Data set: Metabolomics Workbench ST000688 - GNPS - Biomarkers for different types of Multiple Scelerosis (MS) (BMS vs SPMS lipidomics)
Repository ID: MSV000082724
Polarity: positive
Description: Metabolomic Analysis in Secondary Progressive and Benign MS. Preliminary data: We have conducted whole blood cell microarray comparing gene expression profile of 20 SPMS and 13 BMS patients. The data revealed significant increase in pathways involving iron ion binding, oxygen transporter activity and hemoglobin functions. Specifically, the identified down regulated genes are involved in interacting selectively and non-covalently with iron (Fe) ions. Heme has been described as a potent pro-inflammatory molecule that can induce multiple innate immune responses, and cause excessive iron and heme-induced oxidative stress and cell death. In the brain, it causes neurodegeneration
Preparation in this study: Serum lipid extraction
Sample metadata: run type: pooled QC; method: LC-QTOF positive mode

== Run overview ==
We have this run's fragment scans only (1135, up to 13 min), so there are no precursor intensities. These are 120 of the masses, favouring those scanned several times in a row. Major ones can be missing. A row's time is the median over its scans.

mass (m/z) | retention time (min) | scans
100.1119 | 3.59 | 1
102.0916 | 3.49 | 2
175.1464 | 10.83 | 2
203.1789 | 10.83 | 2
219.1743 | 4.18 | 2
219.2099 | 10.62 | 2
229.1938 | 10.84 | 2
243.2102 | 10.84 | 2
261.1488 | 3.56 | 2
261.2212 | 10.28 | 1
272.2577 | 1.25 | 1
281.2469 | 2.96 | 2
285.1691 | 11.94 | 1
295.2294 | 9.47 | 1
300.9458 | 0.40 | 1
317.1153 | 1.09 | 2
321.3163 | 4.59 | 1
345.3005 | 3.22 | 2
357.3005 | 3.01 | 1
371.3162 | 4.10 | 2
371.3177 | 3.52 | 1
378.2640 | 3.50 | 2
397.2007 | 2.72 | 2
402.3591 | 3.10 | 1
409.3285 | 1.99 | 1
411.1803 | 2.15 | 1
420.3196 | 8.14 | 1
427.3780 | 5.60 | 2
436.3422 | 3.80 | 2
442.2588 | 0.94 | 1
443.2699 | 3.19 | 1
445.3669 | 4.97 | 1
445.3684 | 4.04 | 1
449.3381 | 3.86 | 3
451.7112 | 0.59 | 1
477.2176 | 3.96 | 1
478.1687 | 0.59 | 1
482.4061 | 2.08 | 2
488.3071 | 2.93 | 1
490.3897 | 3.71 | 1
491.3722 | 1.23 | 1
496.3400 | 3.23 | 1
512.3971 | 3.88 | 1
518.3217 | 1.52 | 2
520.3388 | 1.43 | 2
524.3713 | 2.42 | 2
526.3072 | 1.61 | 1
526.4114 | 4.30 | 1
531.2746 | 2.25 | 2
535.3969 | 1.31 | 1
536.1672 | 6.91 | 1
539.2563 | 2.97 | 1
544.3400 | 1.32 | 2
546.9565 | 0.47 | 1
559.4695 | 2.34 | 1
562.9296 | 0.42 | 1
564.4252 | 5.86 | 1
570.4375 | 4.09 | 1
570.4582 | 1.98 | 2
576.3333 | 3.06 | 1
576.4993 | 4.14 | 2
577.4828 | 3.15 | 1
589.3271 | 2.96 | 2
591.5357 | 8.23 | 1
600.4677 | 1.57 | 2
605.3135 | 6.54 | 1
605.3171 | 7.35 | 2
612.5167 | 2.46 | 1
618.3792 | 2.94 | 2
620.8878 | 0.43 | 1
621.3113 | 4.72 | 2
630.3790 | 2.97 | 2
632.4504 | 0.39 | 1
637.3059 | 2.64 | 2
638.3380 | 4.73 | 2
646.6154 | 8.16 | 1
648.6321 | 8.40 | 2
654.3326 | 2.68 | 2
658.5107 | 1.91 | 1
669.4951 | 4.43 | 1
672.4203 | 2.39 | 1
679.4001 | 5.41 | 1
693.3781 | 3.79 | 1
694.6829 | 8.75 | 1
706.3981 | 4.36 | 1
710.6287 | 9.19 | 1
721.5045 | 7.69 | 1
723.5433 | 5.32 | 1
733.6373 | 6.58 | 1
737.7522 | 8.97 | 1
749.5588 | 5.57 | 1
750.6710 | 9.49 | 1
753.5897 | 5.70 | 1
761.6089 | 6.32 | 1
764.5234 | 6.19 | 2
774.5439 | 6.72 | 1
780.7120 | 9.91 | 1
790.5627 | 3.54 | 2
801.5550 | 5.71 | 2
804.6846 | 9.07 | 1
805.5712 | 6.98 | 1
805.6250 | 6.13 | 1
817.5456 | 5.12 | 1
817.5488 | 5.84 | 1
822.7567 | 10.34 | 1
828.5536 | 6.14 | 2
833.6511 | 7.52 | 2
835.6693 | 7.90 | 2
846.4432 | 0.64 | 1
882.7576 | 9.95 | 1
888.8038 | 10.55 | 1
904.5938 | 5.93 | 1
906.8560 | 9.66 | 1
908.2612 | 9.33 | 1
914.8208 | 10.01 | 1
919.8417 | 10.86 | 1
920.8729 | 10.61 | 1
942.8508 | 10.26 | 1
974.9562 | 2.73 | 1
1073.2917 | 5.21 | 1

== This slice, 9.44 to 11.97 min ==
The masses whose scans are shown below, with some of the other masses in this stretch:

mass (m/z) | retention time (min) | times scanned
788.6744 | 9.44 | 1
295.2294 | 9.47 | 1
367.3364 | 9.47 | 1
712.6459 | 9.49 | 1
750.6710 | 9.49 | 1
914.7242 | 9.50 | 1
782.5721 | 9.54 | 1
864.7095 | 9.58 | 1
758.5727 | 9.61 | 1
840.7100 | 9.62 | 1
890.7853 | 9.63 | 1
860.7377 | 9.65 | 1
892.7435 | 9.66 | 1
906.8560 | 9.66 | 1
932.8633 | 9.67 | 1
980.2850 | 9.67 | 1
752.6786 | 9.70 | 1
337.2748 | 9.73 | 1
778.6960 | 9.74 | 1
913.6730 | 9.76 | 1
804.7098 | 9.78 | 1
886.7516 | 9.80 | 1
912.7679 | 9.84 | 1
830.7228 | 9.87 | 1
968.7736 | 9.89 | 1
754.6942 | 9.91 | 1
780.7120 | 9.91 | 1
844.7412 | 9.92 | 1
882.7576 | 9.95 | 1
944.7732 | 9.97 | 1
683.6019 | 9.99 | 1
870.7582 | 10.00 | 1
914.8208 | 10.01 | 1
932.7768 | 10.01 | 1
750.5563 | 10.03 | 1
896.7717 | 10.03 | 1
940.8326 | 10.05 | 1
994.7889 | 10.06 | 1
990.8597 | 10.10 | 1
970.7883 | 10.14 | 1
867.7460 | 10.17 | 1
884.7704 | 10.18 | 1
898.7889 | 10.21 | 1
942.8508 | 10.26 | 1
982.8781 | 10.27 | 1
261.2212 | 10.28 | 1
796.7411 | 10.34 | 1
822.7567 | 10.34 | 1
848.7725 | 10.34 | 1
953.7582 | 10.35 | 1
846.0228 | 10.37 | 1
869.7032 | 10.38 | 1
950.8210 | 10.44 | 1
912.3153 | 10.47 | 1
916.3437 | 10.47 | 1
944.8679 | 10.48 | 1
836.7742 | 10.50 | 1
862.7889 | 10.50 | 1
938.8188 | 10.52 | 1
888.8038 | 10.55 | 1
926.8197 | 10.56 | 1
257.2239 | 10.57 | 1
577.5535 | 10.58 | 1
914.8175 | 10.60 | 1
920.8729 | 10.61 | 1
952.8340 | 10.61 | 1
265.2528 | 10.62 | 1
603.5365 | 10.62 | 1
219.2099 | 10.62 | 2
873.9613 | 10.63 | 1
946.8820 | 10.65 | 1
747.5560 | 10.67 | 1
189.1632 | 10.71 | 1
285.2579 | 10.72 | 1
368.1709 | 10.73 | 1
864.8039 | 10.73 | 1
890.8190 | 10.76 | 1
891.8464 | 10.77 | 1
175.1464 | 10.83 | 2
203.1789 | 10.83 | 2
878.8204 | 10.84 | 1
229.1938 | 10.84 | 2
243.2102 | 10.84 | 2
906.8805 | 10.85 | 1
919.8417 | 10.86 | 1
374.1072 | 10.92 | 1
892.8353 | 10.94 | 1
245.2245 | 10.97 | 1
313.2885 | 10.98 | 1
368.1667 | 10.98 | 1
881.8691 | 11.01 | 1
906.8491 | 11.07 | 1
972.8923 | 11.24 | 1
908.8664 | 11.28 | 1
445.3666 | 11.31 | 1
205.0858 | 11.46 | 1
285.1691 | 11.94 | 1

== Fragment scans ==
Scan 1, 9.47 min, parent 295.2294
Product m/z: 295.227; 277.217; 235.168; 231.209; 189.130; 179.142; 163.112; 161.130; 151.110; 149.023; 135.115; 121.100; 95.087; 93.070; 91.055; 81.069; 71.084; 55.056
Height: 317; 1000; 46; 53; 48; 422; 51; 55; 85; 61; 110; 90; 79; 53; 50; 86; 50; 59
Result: Ion C18H31O3+, likely [M+H]+ of C18H30O3; structure open.
Peaks:
- 81.069 = C6H9+
- 91.055 = C7H7+
- 93.070 = C7H9+
- 95.087 = C7H11+
- 121.100 = C9H13+
- 135.115 = C10H15+
- 151.110 = C10H15O+
- 163.112 = C11H15O+
- 179.142 = C12H19O+
- 231.209 = C17H27+ (loss of CH2O2 + H2O)
- 235.168 = C15H23O2+ (loss of C3H8O)
- 277.217 = C18H29O2+ (loss of H2O)
- 295.227 = C18H31O3+ (precursor)

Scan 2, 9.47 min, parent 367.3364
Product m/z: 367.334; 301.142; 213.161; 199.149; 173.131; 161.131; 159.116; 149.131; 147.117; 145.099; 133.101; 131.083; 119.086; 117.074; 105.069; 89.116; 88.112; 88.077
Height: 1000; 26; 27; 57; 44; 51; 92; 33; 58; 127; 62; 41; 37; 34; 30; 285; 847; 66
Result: By mass alone: 147.117 C11H15+, 133.101 C10H13+, 88.112 C5H14N+, 88.077 C4H10NO+.

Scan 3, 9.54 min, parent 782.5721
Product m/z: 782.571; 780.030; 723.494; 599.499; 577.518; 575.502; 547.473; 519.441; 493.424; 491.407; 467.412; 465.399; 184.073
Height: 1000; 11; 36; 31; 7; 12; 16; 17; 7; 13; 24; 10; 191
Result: Best ion formula, uncertain: C44H81NO8P+. Likely class: Glycerophospholipids.
Peaks:
- 184.073 = C5H15NO4P+
- 491.407 = C31H55O4+
- 519.441 = C33H59O4+
- 547.473 = C35H63O4+
- 575.502 = C37H67O4+
- 723.494 = C41H72O8P+ (loss of C3H9N)
- 782.571 = C44H81NO8P+ (precursor)

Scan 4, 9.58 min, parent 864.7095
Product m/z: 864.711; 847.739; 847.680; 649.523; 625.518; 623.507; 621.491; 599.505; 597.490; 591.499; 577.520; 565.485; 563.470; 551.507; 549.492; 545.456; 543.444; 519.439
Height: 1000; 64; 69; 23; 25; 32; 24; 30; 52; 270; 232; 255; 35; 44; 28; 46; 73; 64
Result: Composition C55H94NO6+; not identified further. Likely class: Glycerolipids.
Peaks:
- 519.439 = C33H59O4+
- 545.456 = C35H61O4+
- 577.520 = C37H69O4+
- 591.499 = C37H67O5+
- 597.490 = C39H65O4+
- 621.491 = C41H65O4+
- 623.507 = C41H67O4+
- 625.518 = C41H69O4+
- 649.523 = C43H69O4+
- 847.680 = C55H91O6+ (loss of NH3)
- 864.711 = C55H94NO6+ (precursor)

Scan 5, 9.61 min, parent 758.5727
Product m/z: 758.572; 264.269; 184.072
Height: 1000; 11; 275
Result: Ion C42H81NO8P+, likely [M+H]+ of C42H80NO8P; structure open. Likely class: Glycerophospholipids.
Peaks:
- 184.072 = C5H15NO4P+
- 264.269 = C18H34N+
- 758.572 = C42H81NO8P+ (precursor)

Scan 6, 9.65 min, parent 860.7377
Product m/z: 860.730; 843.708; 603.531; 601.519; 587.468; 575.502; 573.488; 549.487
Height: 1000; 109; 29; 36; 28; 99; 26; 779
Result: Best ion formula, uncertain: C53H98NO7+.
Peaks:
- 549.487 = C35H65O4+
- 575.502 = C37H67O4+
- 601.519 = C39H69O4+
- 843.708 = C53H95O7+ (loss of NH3)
- 860.730 = C53H98NO7+ (precursor)

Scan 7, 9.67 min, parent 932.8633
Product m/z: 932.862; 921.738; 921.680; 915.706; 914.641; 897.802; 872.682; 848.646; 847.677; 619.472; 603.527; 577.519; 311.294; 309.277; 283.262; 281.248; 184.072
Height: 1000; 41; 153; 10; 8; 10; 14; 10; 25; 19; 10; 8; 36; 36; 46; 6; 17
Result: Best ion formula, uncertain: C59H114NO6+.

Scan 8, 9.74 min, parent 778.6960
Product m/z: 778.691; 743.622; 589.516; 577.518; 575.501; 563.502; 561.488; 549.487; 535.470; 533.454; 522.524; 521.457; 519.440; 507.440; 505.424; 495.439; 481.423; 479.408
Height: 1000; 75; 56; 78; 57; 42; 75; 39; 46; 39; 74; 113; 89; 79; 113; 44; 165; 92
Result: Composition C48H92NO6+; not identified further. Likely class: Glycerolipids.
Peaks:
- 479.408 = C30H55O4+
- 481.423 = C30H57O4+
- 495.439 = C31H59O4+
- 505.424 = C32H57O4+
- 507.440 = C32H59O4+
- 519.440 = C33H59O4+
- 521.457 = C33H61O4+
- 522.524 = C34H68NO2+
- 533.454 = C34H61O4+
- 535.470 = C34H63O4+
- 549.487 = C35H65O4+
- 561.488 = C36H65O4+
- 563.502 = C36H67O4+
- 575.501 = C37H67O4+
- 577.518 = C37H69O4+
- 589.516 = C38H69O4+
- 778.691 = C48H92NO6+ (precursor)

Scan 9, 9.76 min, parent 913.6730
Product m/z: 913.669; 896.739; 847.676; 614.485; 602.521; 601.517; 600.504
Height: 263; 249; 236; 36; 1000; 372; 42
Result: Best ion formula, uncertain: C57H94KO6+.
Peaks:
- 601.517 = C39H69O4+
- 913.669 = C57H94KO6+ (precursor)

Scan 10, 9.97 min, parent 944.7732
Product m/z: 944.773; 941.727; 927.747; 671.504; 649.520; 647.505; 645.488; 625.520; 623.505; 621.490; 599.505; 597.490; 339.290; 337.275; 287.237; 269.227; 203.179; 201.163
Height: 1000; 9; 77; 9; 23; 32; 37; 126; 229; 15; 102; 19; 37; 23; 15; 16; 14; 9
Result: Composition C61H102NO6+; not identified further. Likely class: Glycerolipids.
Peaks:
- 203.179 = C15H23+
- 269.227 = C20H29+
- 287.237 = C20H31O+
- 337.275 = C21H37O3+
- 339.290 = C21H39O3+
- 599.505 = C39H67O4+
- 621.490 = C41H65O4+
- 645.488 = C43H65O4+
- 647.505 = C43H67O4+
- 649.520 = C43H69O4+
- 671.504 = C45H67O4+
- 927.747 = C61H99O6+ (loss of NH3)
- 944.773 = C61H102NO6+ (precursor)

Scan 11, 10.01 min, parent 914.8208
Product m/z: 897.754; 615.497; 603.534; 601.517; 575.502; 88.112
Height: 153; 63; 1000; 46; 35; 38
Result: Ion C58H108NO6+, likely [M+NH4]+ of C58H104O6; structure open. Likely class: Glycerolipids.
Peaks:
- 601.517 = C39H69O4+
- 603.534 = C39H71O4+
- 615.497 = C39H67O5+

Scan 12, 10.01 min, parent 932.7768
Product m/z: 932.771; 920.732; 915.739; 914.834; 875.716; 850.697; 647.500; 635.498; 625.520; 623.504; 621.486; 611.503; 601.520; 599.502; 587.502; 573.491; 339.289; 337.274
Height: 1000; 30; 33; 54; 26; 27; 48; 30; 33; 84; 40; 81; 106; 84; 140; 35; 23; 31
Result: Composition C60H102NO6+; not identified further. Likely class: Glycerolipids.
Peaks:
- 337.274 = C21H37O3+
- 339.289 = C21H39O3+
- 587.502 = C38H67O4+
- 599.502 = C39H67O4+
- 611.503 = C40H67O4+
- 621.486 = C41H65O4+
- 623.504 = C41H67O4+
- 635.498 = C42H67O4+
- 647.500 = C43H67O4+
- 850.697 = C54H92NO6+ (loss of C6H10)
- 875.716 = C57H95O6+ (loss of C3H7N)
- 915.739 = C60H99O6+ (loss of NH3)
- 932.771 = C60H102NO6+ (precursor)

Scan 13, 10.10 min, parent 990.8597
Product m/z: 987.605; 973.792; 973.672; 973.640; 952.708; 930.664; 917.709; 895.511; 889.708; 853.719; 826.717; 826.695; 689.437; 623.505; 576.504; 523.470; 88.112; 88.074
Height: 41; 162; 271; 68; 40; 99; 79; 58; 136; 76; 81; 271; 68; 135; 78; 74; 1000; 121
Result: By mass alone: 88.112 C5H14N+, 88.074 C4H10NO+.

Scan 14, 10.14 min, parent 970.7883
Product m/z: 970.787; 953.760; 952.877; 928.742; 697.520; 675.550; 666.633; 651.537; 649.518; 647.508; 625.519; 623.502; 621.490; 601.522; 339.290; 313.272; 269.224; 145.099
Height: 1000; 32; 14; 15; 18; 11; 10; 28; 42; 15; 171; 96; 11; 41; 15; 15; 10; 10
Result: Composition C63H104NO6+; not identified further. Likely class: Glycerolipids.
Peaks:
- 269.224 = C20H29+
- 313.272 = C19H37O3+
- 339.290 = C21H39O3+
- 623.502 = C41H67O4+
- 625.519 = C41H69O4+
- 649.518 = C43H69O4+
- 651.537 = C43H71O4+
- 666.633 = C42H84NO4+
- 675.550 = C42H75O6+
- 697.520 = C47H69O4+
- 928.742 = C60H98NO6+ (loss of C3H6)
- 953.760 = C63H101O6+ (loss of NH3)
- 970.787 = C63H104NO6+ (precursor)

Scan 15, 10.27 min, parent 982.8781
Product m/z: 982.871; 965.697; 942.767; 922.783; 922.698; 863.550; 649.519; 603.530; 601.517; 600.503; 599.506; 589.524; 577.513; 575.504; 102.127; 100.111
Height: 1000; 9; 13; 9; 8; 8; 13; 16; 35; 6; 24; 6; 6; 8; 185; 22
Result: Best ion formula, uncertain: C63H116NO6+. Likely class: Glycerolipids.
Peaks:
- 575.504 = C37H67O4+
- 599.506 = C39H67O4+
- 601.517 = C39H69O4+
- 603.530 = C39H71O4+
- 982.871 = C63H116NO6+ (precursor)

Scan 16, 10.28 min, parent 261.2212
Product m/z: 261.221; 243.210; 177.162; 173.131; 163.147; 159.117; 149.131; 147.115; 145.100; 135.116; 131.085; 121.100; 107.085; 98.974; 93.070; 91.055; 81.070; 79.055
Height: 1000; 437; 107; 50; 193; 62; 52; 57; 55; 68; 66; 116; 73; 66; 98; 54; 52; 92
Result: Composition C18H29O+; not identified further.
Peaks:
- 79.055 = C6H7+
- 81.070 = C6H9+
- 93.070 = C7H9+
- 107.085 = C8H11+
- 121.100 = C9H13+
- 131.085 = C10H11+
- 135.116 = C10H15+
- 145.100 = C11H13+
- 147.115 = C11H15+
- 149.131 = C11H17+
- 159.117 = C12H15+
- 163.147 = C12H19+ (loss of C6H10O)
- 173.131 = C13H17+ (loss of C5H12O)
- 177.162 = C13H21+ (loss of C5H8O)
- 243.210 = C18H27+ (loss of H2O)
- 261.221 = C18H29O+ (precursor)

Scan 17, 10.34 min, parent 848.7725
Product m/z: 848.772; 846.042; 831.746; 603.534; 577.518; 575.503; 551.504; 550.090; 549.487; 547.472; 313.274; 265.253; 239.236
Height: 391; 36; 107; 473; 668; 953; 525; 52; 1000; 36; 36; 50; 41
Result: triacylglycerol; TG 50:2; C53H98O6; [M+NH4]+. Only the total of carbons and double bonds is known.
Peaks:
- 239.236 = C16H31O+
- 265.253 = C18H33O+
- 549.487 = C35H65O4+
- 551.504 = C35H67O4+
- 575.503 = C37H67O4+
- 577.518 = C37H69O4+
- 603.534 = C39H71O4+
- 831.746 = C53H99O6+ (loss of NH3)
- 848.772 = C53H102NO6+ (precursor)

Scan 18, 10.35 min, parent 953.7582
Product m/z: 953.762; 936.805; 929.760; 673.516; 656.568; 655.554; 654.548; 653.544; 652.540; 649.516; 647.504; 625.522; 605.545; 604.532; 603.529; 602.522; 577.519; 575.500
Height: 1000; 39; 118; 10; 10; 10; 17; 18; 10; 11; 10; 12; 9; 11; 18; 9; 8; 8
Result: Best ion formula, uncertain: C61H102NaO6+.
Peaks:
- 625.522 = C41H69O4+
- 953.762 = C61H102NaO6+ (precursor)

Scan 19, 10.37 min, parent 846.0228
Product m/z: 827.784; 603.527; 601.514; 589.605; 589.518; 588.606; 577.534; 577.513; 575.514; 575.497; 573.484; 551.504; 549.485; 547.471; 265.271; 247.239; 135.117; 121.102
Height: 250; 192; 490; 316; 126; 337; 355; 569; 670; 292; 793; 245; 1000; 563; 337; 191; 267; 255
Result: By mass alone: 135.117 C10H15+, 121.102 C9H13+.

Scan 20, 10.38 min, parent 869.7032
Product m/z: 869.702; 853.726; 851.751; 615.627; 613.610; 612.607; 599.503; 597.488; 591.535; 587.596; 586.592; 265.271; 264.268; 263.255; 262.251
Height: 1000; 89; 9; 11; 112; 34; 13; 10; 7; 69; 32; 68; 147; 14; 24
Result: Appears at about the same time as scan 17, and the two masses fit one molecule, C53H98O6, as [M+NH4]+ there and [M+K]+ here. The ion is then C53H98KO6+.

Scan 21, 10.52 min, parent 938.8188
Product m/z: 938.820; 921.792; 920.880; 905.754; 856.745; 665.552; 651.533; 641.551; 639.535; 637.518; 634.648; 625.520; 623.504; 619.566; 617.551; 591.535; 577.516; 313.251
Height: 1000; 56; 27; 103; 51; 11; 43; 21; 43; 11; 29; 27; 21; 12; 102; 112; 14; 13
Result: Composition C60H108NO6+; not identified further. Likely class: Glycerolipids.
Peaks:
- 313.251 = C22H33O+
- 577.516 = C37H69O4+
- 591.535 = C38H71O4+
- 617.551 = C40H73O4+
- 619.566 = C40H75O4+
- 623.504 = C41H67O4+
- 625.520 = C41H69O4+
- 634.648 = C42H84NO2+
- 637.518 = C42H69O4+
- 639.535 = C42H71O4+
- 641.551 = C42H73O4+
- 651.533 = C43H71O4+
- 665.552 = C44H73O4+
- 921.792 = C60H105O6+ (loss of NH3)
- 938.820 = C60H108NO6+ (precursor)

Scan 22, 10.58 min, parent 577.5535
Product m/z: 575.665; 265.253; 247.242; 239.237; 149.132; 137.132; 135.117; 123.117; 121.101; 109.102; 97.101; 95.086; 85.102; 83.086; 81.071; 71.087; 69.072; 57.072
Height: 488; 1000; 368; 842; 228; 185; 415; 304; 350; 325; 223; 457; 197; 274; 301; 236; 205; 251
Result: By mass alone: 149.132 C11H17+, 137.132 C10H17+, 135.117 C10H15+, 123.117 C9H15+, 121.101 C9H13+, 109.102 C8H13+, 97.101 C7H13+, 95.086 C7H11+, 85.102 C6H13+, 83.086 C6H11+.

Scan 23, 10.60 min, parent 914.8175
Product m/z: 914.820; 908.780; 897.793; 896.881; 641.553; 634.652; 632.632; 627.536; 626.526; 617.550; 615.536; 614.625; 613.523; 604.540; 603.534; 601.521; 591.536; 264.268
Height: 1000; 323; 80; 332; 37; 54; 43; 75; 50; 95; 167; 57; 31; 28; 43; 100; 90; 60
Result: [M+NH4]+ of TG 55:4, C58H104O6 (rule-based lipid annotation).
Peaks:
- 264.268 = C18H34N+
- 591.536 = C38H71O4+
- 601.521 = C39H69O4+
- 603.534 = C39H71O4+
- 613.523 = C40H69O4+
- 614.625 = C42H80NO+
- 615.536 = C40H71O4+
- 617.550 = C40H73O4+
- 627.536 = C41H71O4+
- 632.632 = C42H82NO2+
- 634.652 = C42H84NO2+
- 641.553 = C42H73O4+
- 897.793 = C58H105O6+ (loss of NH3)
- 914.820 = C58H108NO6+ (precursor)

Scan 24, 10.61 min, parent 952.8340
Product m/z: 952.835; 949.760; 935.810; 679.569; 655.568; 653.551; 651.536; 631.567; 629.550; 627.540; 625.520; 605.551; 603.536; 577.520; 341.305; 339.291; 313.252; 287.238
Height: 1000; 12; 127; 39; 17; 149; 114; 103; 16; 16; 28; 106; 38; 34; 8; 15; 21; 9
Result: Composition C61H110NO6+; not identified further. Likely class: Glycerolipids.
Peaks:
- 287.238 = C20H31O+
- 313.252 = C22H33O+
- 341.305 = C21H41O3+
- 577.520 = C37H69O4+
- 605.551 = C39H73O4+
- 625.520 = C41H69O4+
- 629.550 = C41H73O4+
- 631.567 = C41H75O4+
- 651.536 = C43H71O4+
- 653.551 = C43H73O4+
- 655.568 = C43H75O4+
- 679.569 = C45H75O4+
- 935.810 = C61H107O6+ (loss of NH3)
- 952.835 = C61H110NO6+ (precursor)

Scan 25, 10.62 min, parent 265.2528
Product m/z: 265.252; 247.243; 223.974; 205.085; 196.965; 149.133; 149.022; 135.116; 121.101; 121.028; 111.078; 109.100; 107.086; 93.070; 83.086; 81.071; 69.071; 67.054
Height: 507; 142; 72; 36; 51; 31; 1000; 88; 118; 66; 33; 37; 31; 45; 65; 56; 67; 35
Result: Composition C18H33O+; not identified further. Some main peaks are unassigned, so the spectrum may be mixed.

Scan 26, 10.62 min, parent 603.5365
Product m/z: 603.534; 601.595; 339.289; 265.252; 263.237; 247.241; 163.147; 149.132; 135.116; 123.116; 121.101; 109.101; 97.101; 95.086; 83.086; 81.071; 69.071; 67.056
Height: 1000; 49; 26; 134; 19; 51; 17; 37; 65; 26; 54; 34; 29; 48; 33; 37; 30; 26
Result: Ion C39H71O4+, likely [M+H-H2O]+ of C39H72O5; structure open. Likely class: Glycerolipids.
Peaks:
- 81.071 = C6H9+
- 83.086 = C6H11+
- 95.086 = C7H11+
- 97.101 = C7H13+
- 109.101 = C8H13+
- 121.101 = C9H13+
- 123.116 = C9H15+
- 135.116 = C10H15+
- 149.132 = C11H17+
- 163.147 = C12H19+
- 247.241 = C18H31+
- 263.237 = C18H31O+
- 265.252 = C18H33O+
- 339.289 = C21H39O3+
- 603.534 = C39H71O4+ (precursor)

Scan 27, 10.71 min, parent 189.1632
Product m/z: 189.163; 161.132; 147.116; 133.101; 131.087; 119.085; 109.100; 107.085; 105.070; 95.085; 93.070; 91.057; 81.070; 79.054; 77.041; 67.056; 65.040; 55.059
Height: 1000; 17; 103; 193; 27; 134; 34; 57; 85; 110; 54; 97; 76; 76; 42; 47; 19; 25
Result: Composition C14H21+; not identified further.
Peaks:
- 79.054 = C6H7+
- 81.070 = C6H9+
- 93.070 = C7H9+ (loss of C7H12)
- 95.085 = C7H11+ (loss of C7H10)
- 105.070 = C8H9+ (loss of C6H12)
- 107.085 = C8H11+ (loss of C6H10)
- 109.100 = C8H13+ (loss of C6H8)
- 119.085 = C9H11+ (loss of C5H10)
- 133.101 = C10H13+ (loss of C4H8)
- 147.116 = C11H15+ (loss of C3H6)
- 161.132 = C12H17+ (loss of C2H4)
- 189.163 = C14H21+ (precursor)

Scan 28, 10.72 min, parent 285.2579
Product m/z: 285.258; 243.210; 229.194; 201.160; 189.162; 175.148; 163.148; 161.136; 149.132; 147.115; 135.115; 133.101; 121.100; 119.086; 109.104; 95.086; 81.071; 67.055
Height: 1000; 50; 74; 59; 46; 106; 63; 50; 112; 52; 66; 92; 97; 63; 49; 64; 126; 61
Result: Composition C21H33+; not identified further.
Peaks:
- 67.055 = C5H7+
- 81.071 = C6H9+
- 95.086 = C7H11+
- 119.086 = C9H11+
- 121.100 = C9H13+
- 133.101 = C10H13+
- 147.115 = C11H15+
- 149.132 = C11H17+
- 163.148 = C12H19+
- 175.148 = C13H19+
- 229.194 = C17H25+ (loss of C4H8)
- 243.210 = C18H27+ (loss of C3H6)
- 285.258 = C21H33+ (precursor)
Structure candidates for C21H32 [M+H]+, most likely first:
- C=C1CCC(=CC=C2CCCC3(C)C(C)CCC23)CC1C 0.06
- henicosa-3,6,9,12,15,18-hexaene, CCC=CCC=CCC=CCC=CCC=CCC=CCC 0.06
- something else 0.88

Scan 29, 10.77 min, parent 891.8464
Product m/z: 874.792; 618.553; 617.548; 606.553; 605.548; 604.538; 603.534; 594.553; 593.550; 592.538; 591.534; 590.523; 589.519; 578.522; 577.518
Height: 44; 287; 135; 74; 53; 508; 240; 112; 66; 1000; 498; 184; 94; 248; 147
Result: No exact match. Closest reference: TG O-52:2 ([M+NH4]+ 862.8222), shifted by +29.0265 (+CH3N). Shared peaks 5, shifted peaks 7. Likely C56H107NO5, observed as [M+NH4]+. The formula is firmer than the structure.
Peaks:
- 605.548 = C39H73O4+

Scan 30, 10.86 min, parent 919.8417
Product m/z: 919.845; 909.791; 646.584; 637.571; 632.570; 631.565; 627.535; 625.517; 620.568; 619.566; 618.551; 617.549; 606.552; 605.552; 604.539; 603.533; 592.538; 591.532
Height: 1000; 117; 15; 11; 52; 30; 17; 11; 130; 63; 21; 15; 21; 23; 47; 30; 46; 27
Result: Best ion formula, uncertain: C57H111N2O6+. This ion alone may not settle the call.
Peaks:
- 605.552 = C39H73O4+
- 625.517 = C36H69N2O6+
- 637.571 = C40H77O5+
- 919.845 = C57H111N2O6+ (precursor)

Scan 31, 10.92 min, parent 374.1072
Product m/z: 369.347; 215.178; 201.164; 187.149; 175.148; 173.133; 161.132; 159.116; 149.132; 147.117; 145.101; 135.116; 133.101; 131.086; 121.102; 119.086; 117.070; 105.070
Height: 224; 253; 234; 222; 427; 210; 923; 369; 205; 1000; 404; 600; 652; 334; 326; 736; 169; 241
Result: By mass alone: 173.133 C13H17+, 159.116 C12H15+, 149.132 C11H17+, 147.117 C11H15+, 145.101 C11H13+, 135.116 C10H15+, 133.101 C10H13+, 131.086 C10H11+, 121.102 C9H13+, 119.086 C9H11+, 117.070 C9H9+, 105.070 C8H9+. Ranked ion formulas (unconfirmed): C15H20NO10+ 0.45; C19H20NO5S+ 0.35; C20H22ClNO2P+ 0.12.

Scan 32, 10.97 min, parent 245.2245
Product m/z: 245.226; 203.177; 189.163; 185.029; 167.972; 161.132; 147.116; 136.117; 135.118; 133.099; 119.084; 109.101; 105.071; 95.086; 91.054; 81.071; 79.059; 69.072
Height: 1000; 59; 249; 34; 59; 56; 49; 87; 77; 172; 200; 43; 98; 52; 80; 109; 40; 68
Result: Losses from the precursor: C3H6 to 203.177. By mass alone: 109.101 C8H13+, 95.086 C7H11+, 91.054 C7H7+, 81.071 C6H9+.

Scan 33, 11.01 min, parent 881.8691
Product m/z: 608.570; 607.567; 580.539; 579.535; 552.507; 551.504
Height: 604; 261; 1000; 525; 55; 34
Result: Best ion formula, uncertain: C55H113N2O5+. This ion alone may not settle the call.

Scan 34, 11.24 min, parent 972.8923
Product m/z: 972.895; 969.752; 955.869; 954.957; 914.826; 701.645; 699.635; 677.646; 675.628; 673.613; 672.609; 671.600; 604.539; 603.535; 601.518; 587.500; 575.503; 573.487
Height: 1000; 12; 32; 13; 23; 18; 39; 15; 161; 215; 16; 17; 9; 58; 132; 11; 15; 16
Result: [M+NH4]+ of TG 59:3, C62H114O6 (rule-based lipid annotation).
Peaks:
- 573.487 = C37H65O4+
- 575.503 = C37H67O4+
- 587.500 = C38H67O4+
- 601.518 = C39H69O4+
- 603.535 = C39H71O4+
- 671.600 = C44H79O4+
- 672.609 = C40H82NO6+
- 673.613 = C44H81O4+
- 675.628 = C44H83O4+
- 677.646 = C44H85O4+
- 701.645 = C46H85O4+
- 955.869 = C62H115O6+ (loss of NH3)
- 972.895 = C62H118NO6+ (precursor)

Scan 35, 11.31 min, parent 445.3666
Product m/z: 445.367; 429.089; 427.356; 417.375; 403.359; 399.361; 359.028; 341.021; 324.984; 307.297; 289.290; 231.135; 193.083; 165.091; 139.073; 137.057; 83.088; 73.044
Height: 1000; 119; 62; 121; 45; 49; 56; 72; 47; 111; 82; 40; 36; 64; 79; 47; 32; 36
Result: Composition C29H49O3+; not identified further. This scan alone may not settle the call.

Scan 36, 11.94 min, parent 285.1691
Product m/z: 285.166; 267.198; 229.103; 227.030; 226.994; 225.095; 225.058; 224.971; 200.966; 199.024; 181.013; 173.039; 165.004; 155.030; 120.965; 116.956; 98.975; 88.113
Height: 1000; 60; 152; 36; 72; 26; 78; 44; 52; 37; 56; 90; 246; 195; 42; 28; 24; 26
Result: By mass alone: 88.113 C5H14N+.

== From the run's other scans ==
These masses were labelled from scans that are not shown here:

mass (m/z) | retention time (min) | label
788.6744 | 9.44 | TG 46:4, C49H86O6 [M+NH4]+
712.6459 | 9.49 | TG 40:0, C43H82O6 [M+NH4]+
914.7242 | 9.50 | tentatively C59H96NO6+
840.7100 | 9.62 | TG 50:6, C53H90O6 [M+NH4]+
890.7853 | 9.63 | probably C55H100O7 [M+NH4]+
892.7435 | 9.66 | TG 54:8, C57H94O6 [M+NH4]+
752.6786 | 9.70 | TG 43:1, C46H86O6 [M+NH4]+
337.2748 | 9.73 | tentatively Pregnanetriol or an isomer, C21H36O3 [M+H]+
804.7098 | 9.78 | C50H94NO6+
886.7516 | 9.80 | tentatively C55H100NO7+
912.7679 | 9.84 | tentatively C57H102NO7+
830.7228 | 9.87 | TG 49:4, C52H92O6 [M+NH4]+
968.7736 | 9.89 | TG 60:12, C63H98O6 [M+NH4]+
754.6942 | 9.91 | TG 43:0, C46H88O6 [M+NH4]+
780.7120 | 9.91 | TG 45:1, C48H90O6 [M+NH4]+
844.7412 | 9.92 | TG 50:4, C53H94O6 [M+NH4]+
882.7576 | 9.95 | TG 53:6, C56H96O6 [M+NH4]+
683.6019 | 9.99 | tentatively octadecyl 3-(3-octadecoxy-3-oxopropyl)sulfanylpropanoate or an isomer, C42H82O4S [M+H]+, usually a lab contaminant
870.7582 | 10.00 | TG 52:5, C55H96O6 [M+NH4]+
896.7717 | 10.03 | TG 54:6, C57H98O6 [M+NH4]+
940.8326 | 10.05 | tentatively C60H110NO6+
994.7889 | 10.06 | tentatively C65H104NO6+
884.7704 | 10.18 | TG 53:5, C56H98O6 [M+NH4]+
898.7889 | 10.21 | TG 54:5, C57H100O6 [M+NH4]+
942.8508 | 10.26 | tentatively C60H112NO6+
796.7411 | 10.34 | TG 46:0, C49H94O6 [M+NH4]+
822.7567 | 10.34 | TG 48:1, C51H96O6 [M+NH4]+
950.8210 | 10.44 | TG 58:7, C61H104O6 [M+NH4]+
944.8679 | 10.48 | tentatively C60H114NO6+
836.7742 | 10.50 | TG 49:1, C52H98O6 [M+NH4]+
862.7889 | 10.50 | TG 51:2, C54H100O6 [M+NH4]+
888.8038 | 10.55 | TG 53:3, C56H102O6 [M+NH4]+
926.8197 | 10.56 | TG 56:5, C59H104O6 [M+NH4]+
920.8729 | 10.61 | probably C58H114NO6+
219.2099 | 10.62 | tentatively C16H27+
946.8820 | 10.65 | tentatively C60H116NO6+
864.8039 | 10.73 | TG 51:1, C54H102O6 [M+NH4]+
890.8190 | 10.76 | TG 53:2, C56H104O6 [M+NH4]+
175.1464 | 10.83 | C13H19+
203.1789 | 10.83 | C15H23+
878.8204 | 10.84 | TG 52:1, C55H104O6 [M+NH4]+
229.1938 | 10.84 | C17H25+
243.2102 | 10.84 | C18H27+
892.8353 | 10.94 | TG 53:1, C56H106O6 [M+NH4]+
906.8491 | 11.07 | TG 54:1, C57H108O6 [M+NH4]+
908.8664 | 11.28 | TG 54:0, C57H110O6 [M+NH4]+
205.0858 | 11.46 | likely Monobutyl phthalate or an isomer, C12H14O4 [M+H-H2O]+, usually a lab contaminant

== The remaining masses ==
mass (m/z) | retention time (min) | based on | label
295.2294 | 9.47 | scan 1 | probably C18H30O3 [M+H]+
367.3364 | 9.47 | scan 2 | unknown
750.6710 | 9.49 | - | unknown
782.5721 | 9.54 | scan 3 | tentatively C44H81NO8P+
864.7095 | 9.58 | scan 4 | C55H94NO6+
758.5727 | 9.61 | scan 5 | probably C42H80NO8P [M+H]+
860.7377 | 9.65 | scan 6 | tentatively C53H98NO7+
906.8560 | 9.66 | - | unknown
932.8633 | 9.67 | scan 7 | tentatively C59H114NO6+
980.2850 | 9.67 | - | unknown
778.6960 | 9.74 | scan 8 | C48H92NO6+
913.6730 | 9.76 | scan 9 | tentatively C57H94KO6+
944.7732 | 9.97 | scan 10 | C61H102NO6+
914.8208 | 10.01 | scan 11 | probably C58H104O6 [M+NH4]+
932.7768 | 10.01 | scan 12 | C60H102NO6+
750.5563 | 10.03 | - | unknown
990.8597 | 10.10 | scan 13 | unknown
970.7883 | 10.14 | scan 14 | C63H104NO6+
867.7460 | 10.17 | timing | probably [M+H]+ of the molecule that gives 884.7704 (TG 53:5)
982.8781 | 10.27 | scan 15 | tentatively C63H116NO6+
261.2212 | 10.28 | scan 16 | C18H29O+
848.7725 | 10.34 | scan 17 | TG 50:2, C53H98O6 [M+NH4]+
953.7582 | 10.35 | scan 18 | tentatively C61H102NaO6+
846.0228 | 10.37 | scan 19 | unknown
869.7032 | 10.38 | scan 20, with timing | probably [M+K]+ of the molecule that gives 848.7725 (TG 50:2)
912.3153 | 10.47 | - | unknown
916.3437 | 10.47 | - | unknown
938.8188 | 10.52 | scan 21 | C60H108NO6+
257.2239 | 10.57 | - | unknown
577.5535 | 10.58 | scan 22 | unknown
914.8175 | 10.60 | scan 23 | TG 55:4, C58H104O6 [M+NH4]+
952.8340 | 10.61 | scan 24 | C61H110NO6+
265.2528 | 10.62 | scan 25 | probably C18H33O+ (the spectrum may be mixed)
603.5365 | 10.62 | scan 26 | probably C39H72O5 [M+H-H2O]+
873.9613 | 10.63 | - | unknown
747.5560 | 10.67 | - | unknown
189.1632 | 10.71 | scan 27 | C14H21+
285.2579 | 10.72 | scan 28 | C21H33+
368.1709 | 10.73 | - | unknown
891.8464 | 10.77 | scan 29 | probably C56H107NO5 [M+NH4]+
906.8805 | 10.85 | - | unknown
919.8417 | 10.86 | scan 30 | tentatively C57H111N2O6+
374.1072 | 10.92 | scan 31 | unknown
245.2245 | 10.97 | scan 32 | unknown
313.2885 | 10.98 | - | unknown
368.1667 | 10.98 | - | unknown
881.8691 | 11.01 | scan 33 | tentatively C55H113N2O5+
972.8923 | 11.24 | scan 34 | TG 59:3, C62H114O6 [M+NH4]+
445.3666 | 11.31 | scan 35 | probably C29H49O3+
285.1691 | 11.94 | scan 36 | unknown

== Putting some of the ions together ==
- At 10.18 min, 2 masses probably come from one molecule, TG 53:5 (C56H98O6): 884.7704 [M+NH4]+ and 867.7460 [M+H]+.
- At 10.34 min, 2 masses probably come from one molecule, TG 50:2 (C53H98O6): 848.7725 [M+NH4]+ and 869.7032 [M+K]+.